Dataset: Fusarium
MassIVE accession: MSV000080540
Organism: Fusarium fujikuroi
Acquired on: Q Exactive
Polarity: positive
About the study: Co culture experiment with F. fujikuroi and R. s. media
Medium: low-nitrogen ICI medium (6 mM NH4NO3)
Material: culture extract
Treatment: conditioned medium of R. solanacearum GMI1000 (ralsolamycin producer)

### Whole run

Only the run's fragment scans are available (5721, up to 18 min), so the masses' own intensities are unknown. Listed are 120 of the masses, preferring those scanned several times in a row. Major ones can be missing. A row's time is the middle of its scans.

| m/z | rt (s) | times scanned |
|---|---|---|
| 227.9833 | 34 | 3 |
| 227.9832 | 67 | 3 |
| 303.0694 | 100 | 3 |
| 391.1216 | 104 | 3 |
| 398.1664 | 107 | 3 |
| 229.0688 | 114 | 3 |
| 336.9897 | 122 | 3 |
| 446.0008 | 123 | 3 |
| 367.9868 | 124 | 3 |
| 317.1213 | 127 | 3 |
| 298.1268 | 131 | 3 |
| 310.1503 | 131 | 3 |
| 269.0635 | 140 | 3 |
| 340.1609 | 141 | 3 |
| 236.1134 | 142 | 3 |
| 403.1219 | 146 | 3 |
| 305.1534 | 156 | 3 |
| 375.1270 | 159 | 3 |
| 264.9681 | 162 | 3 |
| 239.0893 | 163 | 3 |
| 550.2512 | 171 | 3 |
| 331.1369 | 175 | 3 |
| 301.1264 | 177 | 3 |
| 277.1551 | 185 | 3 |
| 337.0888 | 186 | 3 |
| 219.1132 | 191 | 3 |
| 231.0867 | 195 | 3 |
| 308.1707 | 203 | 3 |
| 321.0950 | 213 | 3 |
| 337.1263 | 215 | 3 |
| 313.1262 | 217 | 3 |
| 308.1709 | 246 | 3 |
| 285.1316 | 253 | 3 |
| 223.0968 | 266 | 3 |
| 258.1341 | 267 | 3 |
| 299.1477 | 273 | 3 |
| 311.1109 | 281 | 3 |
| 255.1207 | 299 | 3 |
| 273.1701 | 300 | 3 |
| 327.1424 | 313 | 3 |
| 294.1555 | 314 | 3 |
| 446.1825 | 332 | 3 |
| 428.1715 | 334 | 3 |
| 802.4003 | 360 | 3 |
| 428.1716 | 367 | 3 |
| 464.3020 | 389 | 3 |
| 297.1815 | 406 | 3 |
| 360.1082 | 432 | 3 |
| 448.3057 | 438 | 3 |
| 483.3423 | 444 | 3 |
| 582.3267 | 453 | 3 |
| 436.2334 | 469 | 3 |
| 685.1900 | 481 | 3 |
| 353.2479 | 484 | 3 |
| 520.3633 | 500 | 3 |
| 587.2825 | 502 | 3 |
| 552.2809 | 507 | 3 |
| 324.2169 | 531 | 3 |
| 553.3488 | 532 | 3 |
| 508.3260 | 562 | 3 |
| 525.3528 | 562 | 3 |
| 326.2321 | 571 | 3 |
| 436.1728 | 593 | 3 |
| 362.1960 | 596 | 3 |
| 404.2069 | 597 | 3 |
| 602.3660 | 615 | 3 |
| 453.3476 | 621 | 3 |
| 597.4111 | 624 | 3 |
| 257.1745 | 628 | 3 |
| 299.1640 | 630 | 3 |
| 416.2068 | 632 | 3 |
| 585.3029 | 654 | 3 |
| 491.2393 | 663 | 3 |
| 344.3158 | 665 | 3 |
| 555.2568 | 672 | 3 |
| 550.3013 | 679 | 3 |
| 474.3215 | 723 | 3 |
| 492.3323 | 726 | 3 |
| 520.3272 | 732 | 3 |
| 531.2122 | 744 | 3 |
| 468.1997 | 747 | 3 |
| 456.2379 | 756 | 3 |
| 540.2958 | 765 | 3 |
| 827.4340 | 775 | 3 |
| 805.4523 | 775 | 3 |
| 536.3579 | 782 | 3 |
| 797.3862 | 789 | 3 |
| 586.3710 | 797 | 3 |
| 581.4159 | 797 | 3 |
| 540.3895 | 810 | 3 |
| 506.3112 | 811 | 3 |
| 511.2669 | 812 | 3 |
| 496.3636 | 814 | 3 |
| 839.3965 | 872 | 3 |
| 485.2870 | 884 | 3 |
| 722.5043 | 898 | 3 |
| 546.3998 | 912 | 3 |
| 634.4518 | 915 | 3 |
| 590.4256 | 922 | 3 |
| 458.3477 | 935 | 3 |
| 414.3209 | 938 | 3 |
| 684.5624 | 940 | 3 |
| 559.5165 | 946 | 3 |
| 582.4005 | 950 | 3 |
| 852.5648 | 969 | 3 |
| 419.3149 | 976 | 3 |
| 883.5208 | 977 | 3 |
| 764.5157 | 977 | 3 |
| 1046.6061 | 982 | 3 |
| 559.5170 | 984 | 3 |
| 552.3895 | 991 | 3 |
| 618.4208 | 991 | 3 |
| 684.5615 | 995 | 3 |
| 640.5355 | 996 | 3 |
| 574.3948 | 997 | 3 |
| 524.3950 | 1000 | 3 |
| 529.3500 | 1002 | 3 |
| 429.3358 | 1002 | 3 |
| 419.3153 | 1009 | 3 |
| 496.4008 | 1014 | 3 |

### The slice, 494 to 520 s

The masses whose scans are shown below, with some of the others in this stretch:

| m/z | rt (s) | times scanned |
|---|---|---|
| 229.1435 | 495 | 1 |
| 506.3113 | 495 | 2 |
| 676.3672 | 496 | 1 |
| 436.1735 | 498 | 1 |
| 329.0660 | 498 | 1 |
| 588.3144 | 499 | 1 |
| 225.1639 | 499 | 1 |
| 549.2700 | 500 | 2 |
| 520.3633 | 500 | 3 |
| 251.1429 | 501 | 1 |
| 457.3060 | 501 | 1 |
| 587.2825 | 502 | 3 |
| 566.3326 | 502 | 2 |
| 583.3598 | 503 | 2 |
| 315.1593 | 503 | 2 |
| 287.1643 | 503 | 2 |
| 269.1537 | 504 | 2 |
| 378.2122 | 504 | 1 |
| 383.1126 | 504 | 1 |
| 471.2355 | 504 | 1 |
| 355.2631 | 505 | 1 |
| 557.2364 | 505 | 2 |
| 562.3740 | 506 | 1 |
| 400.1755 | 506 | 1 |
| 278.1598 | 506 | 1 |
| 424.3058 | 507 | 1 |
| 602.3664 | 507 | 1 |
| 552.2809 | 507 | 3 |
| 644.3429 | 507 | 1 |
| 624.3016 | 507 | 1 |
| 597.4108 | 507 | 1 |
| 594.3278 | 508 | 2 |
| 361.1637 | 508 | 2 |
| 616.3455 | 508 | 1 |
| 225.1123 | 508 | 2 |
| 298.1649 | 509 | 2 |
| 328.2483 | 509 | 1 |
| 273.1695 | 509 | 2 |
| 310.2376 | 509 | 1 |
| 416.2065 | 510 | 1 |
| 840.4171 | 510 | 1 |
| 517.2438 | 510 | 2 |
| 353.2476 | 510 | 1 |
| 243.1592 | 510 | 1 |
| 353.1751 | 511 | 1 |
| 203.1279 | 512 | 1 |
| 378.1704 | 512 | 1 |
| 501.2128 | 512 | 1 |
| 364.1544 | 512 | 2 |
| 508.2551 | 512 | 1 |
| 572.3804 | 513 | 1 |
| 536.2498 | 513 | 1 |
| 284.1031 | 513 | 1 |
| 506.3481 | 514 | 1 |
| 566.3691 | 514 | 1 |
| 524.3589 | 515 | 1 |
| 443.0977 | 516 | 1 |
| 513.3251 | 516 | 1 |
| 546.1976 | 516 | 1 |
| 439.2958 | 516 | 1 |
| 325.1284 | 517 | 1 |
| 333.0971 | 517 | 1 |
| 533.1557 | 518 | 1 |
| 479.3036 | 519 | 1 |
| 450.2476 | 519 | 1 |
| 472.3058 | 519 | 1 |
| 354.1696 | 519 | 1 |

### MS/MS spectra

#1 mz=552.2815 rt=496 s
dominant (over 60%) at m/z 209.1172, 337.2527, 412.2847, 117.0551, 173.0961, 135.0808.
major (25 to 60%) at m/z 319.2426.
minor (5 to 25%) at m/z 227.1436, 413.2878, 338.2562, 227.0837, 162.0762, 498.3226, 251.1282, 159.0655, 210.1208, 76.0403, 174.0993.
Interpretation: Fragments with one fitting formula: 135.0808 C9H11O+, 117.0551 C5H9O3+. No confident formula. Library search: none.

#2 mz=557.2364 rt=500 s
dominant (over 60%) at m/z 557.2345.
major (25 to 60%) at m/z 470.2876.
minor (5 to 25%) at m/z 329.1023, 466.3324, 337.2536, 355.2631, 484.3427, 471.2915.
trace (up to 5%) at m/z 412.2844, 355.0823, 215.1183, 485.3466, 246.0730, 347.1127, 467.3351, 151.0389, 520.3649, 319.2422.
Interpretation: No confident formula. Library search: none.

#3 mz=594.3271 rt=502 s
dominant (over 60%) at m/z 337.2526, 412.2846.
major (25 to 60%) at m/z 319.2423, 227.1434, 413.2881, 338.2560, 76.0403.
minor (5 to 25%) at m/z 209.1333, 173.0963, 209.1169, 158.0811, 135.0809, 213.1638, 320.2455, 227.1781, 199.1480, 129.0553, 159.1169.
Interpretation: Ranked ion formulas (unconfirmed): C31H48NO10+, score 0.74. If C31H48NO10+: assigned ions: 412.2846 C26H38NO3+, 337.2526 C24H33O+, 319.2423 C24H31+, 227.1434 C16H19O+, 213.1638 C16H21+, 209.1333 C16H17+, 209.1169 C12H17O3+, 199.1480 C15H19+, 173.0963 C12H13O+, 159.1169 C12H15+, 158.0811 C7H12NO3+, 135.0809 C9H11O+, 129.0553 C6H9O3+. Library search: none.

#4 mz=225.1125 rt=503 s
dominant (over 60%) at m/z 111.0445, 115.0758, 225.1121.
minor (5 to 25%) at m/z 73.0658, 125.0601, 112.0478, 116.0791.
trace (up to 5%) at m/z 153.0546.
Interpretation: Ion C12H17O4+, likely [M+H]+ of C12H16O4; structure open. Confidence 0.88.
Annotated peaks: m/z 73.0658 C4H9O+; m/z 111.0445 C6H7O2+; m/z 115.0758 C6H11O2+; m/z 125.0601 C7H9O2+; m/z 153.0546 C8H9O3+ (C4H8O lost); m/z 225.1121 C12H17O4+ precursor

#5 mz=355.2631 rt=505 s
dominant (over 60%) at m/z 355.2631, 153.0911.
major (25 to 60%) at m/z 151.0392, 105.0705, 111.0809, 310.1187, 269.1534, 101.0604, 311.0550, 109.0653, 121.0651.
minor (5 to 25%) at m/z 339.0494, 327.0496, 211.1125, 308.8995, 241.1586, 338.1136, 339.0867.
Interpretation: Composition C24H35O2+; not identified further. Possibly formed in the source. Confidence 0.92.
Annotated peaks: m/z 101.0604 C5H9O2+; m/z 105.0705 C8H9+; m/z 109.0653 C7H9O+; m/z 111.0809 C7H11O+; m/z 121.0651 C8H9O+; m/z 153.0911 C9H13O2+; m/z 211.1125 C15H15O+; m/z 241.1586 C17H21O+; m/z 269.1534 C18H21O2+ (C6H14 lost); m/z 355.2631 C24H35O2+ precursor

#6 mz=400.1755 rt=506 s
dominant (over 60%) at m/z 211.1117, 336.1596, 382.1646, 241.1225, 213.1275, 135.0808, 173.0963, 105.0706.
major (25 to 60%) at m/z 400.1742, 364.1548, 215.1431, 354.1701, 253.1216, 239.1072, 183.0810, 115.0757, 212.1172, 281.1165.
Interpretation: Ion C22H26NO6+, likely [M+H]+ of C22H25NO6; structure open. Confidence 0.73.
Annotated peaks: m/z 105.0706 C8H9+; m/z 115.0757 C6H11O2+; m/z 135.0808 C9H11O+; m/z 173.0963 C12H13O+; m/z 183.0810 C13H11O+; m/z 211.1117 C15H15O+; m/z 213.1275 C15H17O+; m/z 215.1431 C15H19O+; m/z 239.1072 C16H15O2+; m/z 241.1225 C16H17O2+; m/z 336.1596 C21H22NO3+ (CH2O2 + H2O lost); m/z 354.1701 C21H24NO4+ (CH2O2 lost); m/z 364.1548 C22H22NO4+ (2 H2O lost); m/z 382.1646 C22H24NO5+ (H2O lost); m/z 400.1742 C22H26NO6+ precursor

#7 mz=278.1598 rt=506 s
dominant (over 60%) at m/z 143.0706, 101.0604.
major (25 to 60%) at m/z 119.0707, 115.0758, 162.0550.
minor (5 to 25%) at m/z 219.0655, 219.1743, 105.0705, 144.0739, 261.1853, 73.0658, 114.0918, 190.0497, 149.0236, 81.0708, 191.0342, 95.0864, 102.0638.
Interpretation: Composition C12H24NO6+; not identified further. Confidence 0.98.
Annotated peaks: m/z 73.0658 C4H9O+; m/z 81.0708 C6H9+; m/z 95.0864 C7H11+; m/z 101.0604 C5H9O2+; m/z 105.0705 C8H9+; m/z 115.0758 C6H11O2+; m/z 119.0707 C5H11O3+; m/z 143.0706 C7H11O3+; m/z 149.0236 C8H5O3+; m/z 162.0550 C9H8NO2+

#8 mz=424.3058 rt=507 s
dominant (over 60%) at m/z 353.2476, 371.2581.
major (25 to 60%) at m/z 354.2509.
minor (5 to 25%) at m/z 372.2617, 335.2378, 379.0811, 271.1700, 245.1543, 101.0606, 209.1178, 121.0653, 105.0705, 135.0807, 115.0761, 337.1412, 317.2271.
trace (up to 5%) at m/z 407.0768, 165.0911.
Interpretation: Ion C24H42NO5+, likely [M+NH4]+ of C24H38O5; structure open. Confidence 0.92. Class: Steroids and steroid derivatives.
Annotated peaks: m/z 101.0606 C5H9O2+; m/z 105.0705 C8H9+; m/z 115.0761 C6H11O2+; m/z 121.0653 C8H9O+; m/z 135.0807 C9H11O+; m/z 165.0911 C10H13O2+; m/z 209.1178 C12H17O3+; m/z 335.2378 C24H31O+; m/z 353.2476 C24H33O2+; m/z 371.2581 C24H35O3+ (2 H2O + NH3 lost)

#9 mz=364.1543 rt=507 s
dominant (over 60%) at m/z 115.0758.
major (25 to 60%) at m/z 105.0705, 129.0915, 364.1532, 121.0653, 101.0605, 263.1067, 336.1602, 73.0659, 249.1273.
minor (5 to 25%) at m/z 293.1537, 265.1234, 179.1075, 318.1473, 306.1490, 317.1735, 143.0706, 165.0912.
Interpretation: Tentative composition C22H22NO4+. Possibly formed in the source. Confidence 0.58.
Annotated peaks: m/z 73.0659 C4H9O+; m/z 101.0605 C5H9O2+; m/z 105.0705 C8H9+; m/z 115.0758 C6H11O2+; m/z 121.0653 C8H9O+; m/z 129.0915 C7H13O2+; m/z 143.0706 C7H11O3+; m/z 165.0912 C10H13O2+; m/z 179.1075 C11H15O2+; m/z 249.1273 C18H17O+; m/z 263.1067 C18H15O2+; m/z 265.1234 C18H17O2+ (C4H5NO2 lost); m/z 293.1537 C20H21O2+ (C2HNO2 lost); m/z 306.1490 C20H20NO2+ (C2H2O2 lost); m/z 336.1602 C21H22NO3+ (CO lost); m/z 364.1532 C22H22NO4+ precursor

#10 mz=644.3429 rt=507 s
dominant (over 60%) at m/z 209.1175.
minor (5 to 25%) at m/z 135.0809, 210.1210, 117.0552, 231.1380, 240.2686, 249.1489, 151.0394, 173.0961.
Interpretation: Fragments with one fitting formula: 135.0809 C9H11O+, 117.0552 C5H9O3+. No confident formula. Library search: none.

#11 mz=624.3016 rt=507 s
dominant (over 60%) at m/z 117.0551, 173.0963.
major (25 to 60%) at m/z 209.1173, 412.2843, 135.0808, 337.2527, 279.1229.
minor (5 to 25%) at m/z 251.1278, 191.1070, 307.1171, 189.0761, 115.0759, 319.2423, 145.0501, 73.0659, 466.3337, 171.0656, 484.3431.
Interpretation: Composition C31H46NO12+; not identified further. Confidence 0.93. Class: Benzene and substituted derivatives.
Annotated peaks: m/z 73.0659 C4H9O+; m/z 115.0759 C6H11O2+; m/z 117.0551 C5H9O3+; m/z 135.0808 C9H11O+; m/z 145.0501 C6H9O4+; m/z 171.0656 C8H11O4+; m/z 173.0963 C12H13O+; m/z 189.0761 C8H13O5+; m/z 191.1070 C12H15O2+; m/z 209.1173 C12H17O3+; m/z 251.1278 C14H19O4+; m/z 279.1229 C15H19O5+; m/z 307.1171 C16H19O6+; m/z 319.2423 C24H31+; m/z 337.2527 C24H33O+; m/z 412.2843 C26H38NO3+

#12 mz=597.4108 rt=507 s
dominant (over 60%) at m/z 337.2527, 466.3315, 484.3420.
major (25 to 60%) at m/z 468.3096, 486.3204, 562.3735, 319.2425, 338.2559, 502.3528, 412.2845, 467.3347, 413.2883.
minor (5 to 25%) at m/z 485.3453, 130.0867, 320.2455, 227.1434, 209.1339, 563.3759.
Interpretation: Ion C32H57N2O8+, likely [M+NH4]+ of C32H53NO8; structure open. Confidence 0.90. Class: Steroids and steroid derivatives.
Annotated peaks: m/z 130.0867 C6H12NO2+; m/z 209.1339 C16H17+; m/z 227.1434 C16H19O+; m/z 319.2425 C24H31+; m/z 320.2455 C16H34NO5+; m/z 412.2845 C23H40O6+•; m/z 413.2883 C18H41N2O8+; m/z 466.3315 C30H44NO3+; m/z 468.3096 C26H44O7+•; m/z 484.3420 C30H46NO4+; m/z 502.3528 C30H48NO5+; m/z 562.3735 C32H52NO7+ (H2O + NH3 lost)

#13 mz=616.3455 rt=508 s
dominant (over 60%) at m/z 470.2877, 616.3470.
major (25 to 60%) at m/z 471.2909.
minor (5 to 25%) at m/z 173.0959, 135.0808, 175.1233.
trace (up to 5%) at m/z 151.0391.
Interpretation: Ion C32H51NNaO9+, likely [M+Na]+ of C32H51NO9; structure open. Confidence 0.92.
Annotated peaks: m/z 135.0808 C9H11O+; m/z 151.0391 C8H7O3+; m/z 173.0959 C12H13O+; m/z 470.2877 C26H41NNaO5+; m/z 616.3470 C32H51NNaO9+ precursor

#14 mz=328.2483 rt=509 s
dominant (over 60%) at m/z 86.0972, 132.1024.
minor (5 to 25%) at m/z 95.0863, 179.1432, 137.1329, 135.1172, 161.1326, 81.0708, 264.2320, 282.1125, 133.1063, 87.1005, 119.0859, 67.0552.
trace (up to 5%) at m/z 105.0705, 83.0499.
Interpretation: Ion C18H34NO4+, likely [M+H]+ of C18H33NO4; structure open. Confidence 0.94. Class: Carboxylic acids and derivatives.
Annotated peaks: m/z 67.0552 C5H7+; m/z 81.0708 C6H9+; m/z 83.0499 C5H7O+; m/z 86.0972 C5H12N+; m/z 95.0863 C7H11+; m/z 105.0705 C8H9+; m/z 119.0859 C9H11+; m/z 132.1024 C6H14NO2+; m/z 135.1172 C10H15+; m/z 137.1329 C10H17+; m/z 161.1326 C12H17+; m/z 179.1432 C12H19O+; m/z 264.2320 C17H30NO+ (CH2O2 + H2O lost)

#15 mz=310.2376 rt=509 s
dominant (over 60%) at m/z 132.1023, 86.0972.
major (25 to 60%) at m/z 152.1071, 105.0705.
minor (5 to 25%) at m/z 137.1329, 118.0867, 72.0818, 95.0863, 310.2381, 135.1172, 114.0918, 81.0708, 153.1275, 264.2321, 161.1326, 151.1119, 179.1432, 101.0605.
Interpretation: Comes out with scan 14, and together they fit one molecule, C18H33NO4, as [M+H]+ there and [M+H-H2O]+ here. So this ion is probably C18H32NO3+.
Annotated peaks: m/z 72.0818 C4H10N+; m/z 81.0708 C6H9+; m/z 86.0972 C5H12N+; m/z 95.0863 C7H11+; m/z 101.0605 C5H9O2+; m/z 105.0705 C8H9+; m/z 114.0918 C6H12NO+; m/z 118.0867 C5H12NO2+; m/z 132.1023 C6H14NO2+; m/z 135.1172 C10H15+; m/z 137.1329 C10H17+; m/z 151.1119 C10H15O+; m/z 152.1071 C9H14NO+; m/z 153.1275 C10H17O+; m/z 161.1326 C12H17+; m/z 179.1432 C12H19O+; m/z 264.2321 C17H30NO+ (CH2O2 lost); m/z 310.2381 C18H32NO3+ precursor

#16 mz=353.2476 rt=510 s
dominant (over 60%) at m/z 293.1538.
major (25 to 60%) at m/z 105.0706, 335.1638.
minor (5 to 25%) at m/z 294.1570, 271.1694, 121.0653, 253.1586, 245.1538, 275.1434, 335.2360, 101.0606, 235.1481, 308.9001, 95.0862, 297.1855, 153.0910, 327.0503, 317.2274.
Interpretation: Tentative composition C24H33O2+. The call may need more than this one scan.

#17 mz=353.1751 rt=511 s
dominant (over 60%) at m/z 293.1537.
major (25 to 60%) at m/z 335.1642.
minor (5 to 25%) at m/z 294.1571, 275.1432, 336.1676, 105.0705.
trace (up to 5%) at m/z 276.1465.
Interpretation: Level 4: C22H25O4+.
Annotated peaks: m/z 105.0705 C8H9+; m/z 275.1432 C20H19O+ (C2H6O3 lost); m/z 293.1537 C20H21O2+ (C2H4O2 lost); m/z 335.1642 C22H23O3+ (H2O lost)

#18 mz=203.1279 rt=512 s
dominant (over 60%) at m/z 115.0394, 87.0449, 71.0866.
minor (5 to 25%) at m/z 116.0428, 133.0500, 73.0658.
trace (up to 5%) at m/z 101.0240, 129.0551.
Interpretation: Ion C10H19O4+, likely [M+H]+ of C10H18O4; structure open. Confidence 0.94.
Annotated peaks: m/z 71.0866 C5H11+; m/z 73.0658 C4H9O+; m/z 87.0449 C4H7O2+; m/z 101.0240 C4H5O3+; m/z 115.0394 C5H7O3+ (C5H12O lost); m/z 129.0551 C6H9O3+ (C4H10O lost); m/z 133.0500 C5H9O4+ (C5H10 lost)

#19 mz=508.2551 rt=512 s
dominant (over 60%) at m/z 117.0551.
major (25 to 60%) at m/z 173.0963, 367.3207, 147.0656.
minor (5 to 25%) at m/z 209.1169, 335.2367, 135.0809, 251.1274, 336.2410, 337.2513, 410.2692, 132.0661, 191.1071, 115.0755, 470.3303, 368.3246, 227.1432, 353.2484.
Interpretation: Fragments with one fitting formula: 135.0809 C9H11O+, 132.0661 C5H10NO3+, 117.0551 C5H9O3+. No confident formula. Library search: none.

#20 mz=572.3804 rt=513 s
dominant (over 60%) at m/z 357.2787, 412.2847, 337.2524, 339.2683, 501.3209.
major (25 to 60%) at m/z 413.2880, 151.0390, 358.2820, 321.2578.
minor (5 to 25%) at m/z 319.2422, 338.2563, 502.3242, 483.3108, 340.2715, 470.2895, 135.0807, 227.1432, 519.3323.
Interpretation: Tentative composition C30H54NO9+.

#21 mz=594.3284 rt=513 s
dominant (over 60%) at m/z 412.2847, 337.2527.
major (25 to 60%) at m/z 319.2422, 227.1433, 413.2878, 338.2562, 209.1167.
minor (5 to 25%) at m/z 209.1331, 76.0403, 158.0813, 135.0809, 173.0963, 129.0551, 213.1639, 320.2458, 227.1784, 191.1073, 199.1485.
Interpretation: Fragments with one fitting formula: 135.0809 C9H11O+, 129.0551 C6H9O3+, 76.0403 C2H6NO2+. No confident formula. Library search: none.

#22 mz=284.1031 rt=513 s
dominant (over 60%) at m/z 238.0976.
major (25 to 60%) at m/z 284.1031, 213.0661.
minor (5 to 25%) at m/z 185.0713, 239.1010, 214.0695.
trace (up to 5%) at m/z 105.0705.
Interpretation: Ion C15H14N3O3+, likely [M+H]+ of C15H13N3O3; structure open. Confidence 0.96.
Ranked candidates for C15H13N3O3 [M+H]+: 2-(9H-pyrido[3,4-b]indole-3-carbonylamino)propanoic acid, CC(NC(=O)c1cc2c(cn1)[nH]c1ccccc12)C(=O)O (0.29); CC(NC(=O)c1nccc2c1[nH]c1ccccc12)C(=O)O (in silico) (0.15); something else (0.56)
Annotated peaks: m/z 105.0705 C8H9+; m/z 185.0713 C11H9N2O+ (C4H5NO2 lost); m/z 213.0661 C12H9N2O2+ (C3H5NO lost); m/z 238.0976 C14H12N3O+ (CH2O2 lost); m/z 284.1031 C15H14N3O3+ precursor

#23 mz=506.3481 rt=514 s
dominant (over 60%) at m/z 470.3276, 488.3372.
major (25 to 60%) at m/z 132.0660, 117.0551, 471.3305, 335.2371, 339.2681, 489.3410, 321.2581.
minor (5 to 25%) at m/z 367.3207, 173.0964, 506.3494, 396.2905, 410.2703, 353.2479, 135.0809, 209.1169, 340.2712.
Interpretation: Composition C29H48NO6+; not identified further. Confidence 0.95. Class: Steroids and steroid derivatives.
Annotated peaks: m/z 117.0551 C5H9O3+; m/z 132.0660 C5H10NO3+; m/z 135.0809 C9H11O+; m/z 173.0964 C12H13O+; m/z 209.1169 C12H17O3+; m/z 339.2681 C24H35O+; m/z 367.3207 C23H43O3+; m/z 396.2905 C26H38NO2+; m/z 410.2703 C26H36NO3+; m/z 470.3276 C29H44NO4+ (2 H2O lost); m/z 488.3372 C29H46NO5+ (H2O lost); m/z 506.3494 C29H48NO6+ precursor

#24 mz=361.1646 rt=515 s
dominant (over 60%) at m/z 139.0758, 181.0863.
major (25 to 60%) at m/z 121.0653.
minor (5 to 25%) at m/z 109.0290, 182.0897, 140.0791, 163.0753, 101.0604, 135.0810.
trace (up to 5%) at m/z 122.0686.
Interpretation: Tentative composition C20H25O6+. Confidence 0.65.
Annotated peaks: m/z 101.0604 C5H9O2+; m/z 109.0290 C6H5O2+; m/z 121.0653 C8H9O+; m/z 135.0810 C9H11O+; m/z 139.0758 C8H11O2+; m/z 163.0753 C10H11O2+; m/z 181.0863 C10H13O3+

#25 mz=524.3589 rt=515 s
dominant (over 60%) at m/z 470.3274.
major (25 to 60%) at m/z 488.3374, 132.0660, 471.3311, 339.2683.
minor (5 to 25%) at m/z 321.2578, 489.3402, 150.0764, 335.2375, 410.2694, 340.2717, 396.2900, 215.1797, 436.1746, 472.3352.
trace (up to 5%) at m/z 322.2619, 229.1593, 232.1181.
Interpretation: Ion C29H50NO7+, likely [M+H]+ of C29H49NO7; structure open. Confidence 0.93. Class: Steroids and steroid derivatives.
Ranked candidates for C29H49NO7 [M+H]+: CC(CCC(=O)NCC(=O)OCC(O)CO)C1CCC2C3CCC4CC(O)CCC4(C)C3CC(O)C12C (in silico) (0.21); something else (0.79)
Annotated peaks: m/z 132.0660 C5H10NO3+; m/z 150.0764 C5H12NO4+; m/z 215.1797 C16H23+; m/z 229.1593 C16H21O+; m/z 232.1181 C10H18NO5+; m/z 396.2900 C26H38NO2+; m/z 410.2694 C26H36NO3+; m/z 470.3274 C29H44NO4+ (3 H2O lost); m/z 488.3374 C29H46NO5+ (2 H2O lost)

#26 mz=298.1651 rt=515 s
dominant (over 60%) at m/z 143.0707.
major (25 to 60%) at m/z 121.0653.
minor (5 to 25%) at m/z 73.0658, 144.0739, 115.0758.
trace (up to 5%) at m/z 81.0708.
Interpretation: Ion C15H24NO5+, likely [M+NH4]+ of C15H20O5; structure open. Confidence 0.86.
Annotated peaks: m/z 73.0658 C4H9O+; m/z 81.0708 C6H9+; m/z 115.0758 C6H11O2+; m/z 121.0653 C8H9O+; m/z 143.0707 C7H11O3+

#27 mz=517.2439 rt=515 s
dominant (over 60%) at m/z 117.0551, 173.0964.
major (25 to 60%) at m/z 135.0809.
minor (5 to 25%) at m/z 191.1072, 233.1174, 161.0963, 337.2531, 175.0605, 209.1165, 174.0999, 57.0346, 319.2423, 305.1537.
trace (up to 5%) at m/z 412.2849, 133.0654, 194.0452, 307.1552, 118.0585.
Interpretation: Fragments with one fitting formula: 135.0809 C9H11O+, 117.0551 C5H9O3+. No confident formula. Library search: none.

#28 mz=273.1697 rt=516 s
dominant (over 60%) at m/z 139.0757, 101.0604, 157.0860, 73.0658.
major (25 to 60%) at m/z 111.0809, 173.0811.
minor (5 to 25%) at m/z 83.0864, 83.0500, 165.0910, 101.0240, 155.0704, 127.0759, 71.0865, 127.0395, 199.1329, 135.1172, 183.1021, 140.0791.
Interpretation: Tentative composition C14H25O5+. This scan alone may not settle the call. Confidence 0.74.
Annotated peaks: m/z 71.0865 C5H11+; m/z 73.0658 C4H9O+; m/z 83.0500 C5H7O+; m/z 83.0864 C6H11+; m/z 101.0240 C4H5O3+; m/z 101.0604 C5H9O2+; m/z 111.0809 C7H11O+; m/z 127.0395 C6H7O3+; m/z 127.0759 C7H11O2+; m/z 135.1172 C10H15+; m/z 139.0757 C8H11O2+; m/z 155.0704 C8H11O3+; m/z 157.0860 C8H13O3+; m/z 173.0811 C8H13O4+; m/z 183.1021 C10H15O3+ (C4H10O2 lost); m/z 199.1329 C11H19O3+ (C3H6O2 lost)

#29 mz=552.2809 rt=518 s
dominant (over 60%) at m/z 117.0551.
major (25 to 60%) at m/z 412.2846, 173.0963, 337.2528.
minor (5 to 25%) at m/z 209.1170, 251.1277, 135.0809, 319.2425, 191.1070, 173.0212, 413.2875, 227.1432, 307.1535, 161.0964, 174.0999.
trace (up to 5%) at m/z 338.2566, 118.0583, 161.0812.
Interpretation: Fragments with one fitting formula: 135.0809 C9H11O+, 117.0551 C5H9O3+. No confident formula. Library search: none.

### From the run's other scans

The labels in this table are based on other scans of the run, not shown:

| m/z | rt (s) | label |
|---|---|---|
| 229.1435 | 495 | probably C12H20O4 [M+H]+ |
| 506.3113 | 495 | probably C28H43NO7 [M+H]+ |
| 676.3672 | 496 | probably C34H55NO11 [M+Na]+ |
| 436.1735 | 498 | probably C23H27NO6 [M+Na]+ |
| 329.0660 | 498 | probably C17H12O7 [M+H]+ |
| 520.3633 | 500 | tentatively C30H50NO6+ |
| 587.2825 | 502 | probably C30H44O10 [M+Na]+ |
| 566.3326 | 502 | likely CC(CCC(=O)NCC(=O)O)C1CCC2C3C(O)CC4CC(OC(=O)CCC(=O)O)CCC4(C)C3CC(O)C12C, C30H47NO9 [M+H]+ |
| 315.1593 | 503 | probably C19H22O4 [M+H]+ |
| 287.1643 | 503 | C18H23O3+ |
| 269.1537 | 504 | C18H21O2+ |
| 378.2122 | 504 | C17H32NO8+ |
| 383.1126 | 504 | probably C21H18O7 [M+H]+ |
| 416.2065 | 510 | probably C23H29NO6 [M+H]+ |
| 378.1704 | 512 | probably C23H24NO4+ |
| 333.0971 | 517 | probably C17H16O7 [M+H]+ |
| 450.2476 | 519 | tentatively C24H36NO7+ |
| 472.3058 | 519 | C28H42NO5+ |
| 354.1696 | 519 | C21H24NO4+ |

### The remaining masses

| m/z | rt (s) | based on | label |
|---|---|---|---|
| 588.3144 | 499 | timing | probably [M+Na]+ of the molecule that gives 566.3326 (C30H47NO9) |
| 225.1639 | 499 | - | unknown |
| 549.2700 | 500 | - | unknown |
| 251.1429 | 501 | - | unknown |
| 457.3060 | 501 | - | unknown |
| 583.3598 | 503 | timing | probably [M+NH4]+ of the molecule that gives 566.3326 (C30H47NO9) |
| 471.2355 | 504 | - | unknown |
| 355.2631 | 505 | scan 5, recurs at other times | C24H35O2+ (perhaps background, or a peak's tail) |
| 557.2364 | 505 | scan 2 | unknown |
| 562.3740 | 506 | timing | probably [M+H-H2O]+ of the molecule that gives 597.4108 (C32H53NO8) |
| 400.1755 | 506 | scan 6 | probably C22H25NO6 [M+H]+ |
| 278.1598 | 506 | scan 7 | C12H24NO6+ |
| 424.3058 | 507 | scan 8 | probably C24H38O5 [M+NH4]+ |
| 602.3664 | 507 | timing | probably [M+Na]+ of the molecule that gives 597.4108 (C32H53NO8) |
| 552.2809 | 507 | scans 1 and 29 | unknown |
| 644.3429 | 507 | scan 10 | unknown |
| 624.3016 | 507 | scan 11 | C31H46NO12+ |
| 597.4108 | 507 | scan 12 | probably C32H53NO8 [M+NH4]+ |
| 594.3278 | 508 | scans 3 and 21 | unknown |
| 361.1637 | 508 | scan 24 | tentatively C20H25O6+ |
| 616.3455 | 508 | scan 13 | probably C32H51NO9 [M+Na]+ |
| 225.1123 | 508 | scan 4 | probably C12H16O4 [M+H]+ |
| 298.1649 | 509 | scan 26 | probably C15H20O5 [M+NH4]+ |
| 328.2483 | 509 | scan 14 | probably C18H33NO4 [M+H]+ |
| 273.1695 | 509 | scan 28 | tentatively C14H25O5+ |
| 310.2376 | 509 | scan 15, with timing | probably [M+H-H2O]+ of the molecule that gives 328.2483 (C18H33NO4) |
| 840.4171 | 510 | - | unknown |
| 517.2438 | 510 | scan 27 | unknown |
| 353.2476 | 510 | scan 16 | tentatively C24H33O2+ |
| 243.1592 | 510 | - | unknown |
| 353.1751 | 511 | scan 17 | C22H25O4+ |
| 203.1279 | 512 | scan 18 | probably C10H18O4 [M+H]+ |
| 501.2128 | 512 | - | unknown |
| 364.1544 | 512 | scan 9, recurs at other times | tentatively C22H22NO4+ (perhaps background, or a peak's tail) |
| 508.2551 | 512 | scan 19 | unknown |
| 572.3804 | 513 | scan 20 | tentatively C30H54NO9+ |
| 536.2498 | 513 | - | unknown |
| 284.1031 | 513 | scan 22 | probably C15H13N3O3 [M+H]+ |
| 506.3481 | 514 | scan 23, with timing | probably [M+H-H2O]+ of the molecule that gives 524.3589 (C29H49NO7) |
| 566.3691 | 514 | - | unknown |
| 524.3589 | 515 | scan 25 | probably C29H49NO7 [M+H]+ |
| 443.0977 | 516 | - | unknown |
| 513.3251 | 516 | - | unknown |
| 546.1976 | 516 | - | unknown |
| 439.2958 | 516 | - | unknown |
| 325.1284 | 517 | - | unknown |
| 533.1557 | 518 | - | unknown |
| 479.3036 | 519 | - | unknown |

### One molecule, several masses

- At 502 s, 3 masses probably come from one molecule, likely CC(CCC(=O)NCC(=O)O)C1CCC2C3C(O)CC4CC(OC(=O)CCC(=O)O)CCC4(C)C3CC(O)C12C (C30H47NO9): 566.3326 [M+H]+, 588.3144 [M+Na]+ and 583.3598 [M+NH4]+.
- At 507 s, 3 masses probably come from one molecule, C32H53NO8: 597.4108 [M+NH4]+, 602.3664 [M+Na]+ and 562.3740 [M+H-H2O]+.
- At 509 s, 2 masses probably come from one molecule, C18H33NO4: 328.2483 [M+H]+ and 310.2376 [M+H-H2O]+.
- At 515 s, 2 masses probably come from one molecule, C29H49NO7: 524.3589 [M+H]+ and 506.3481 [M+H-H2O]+.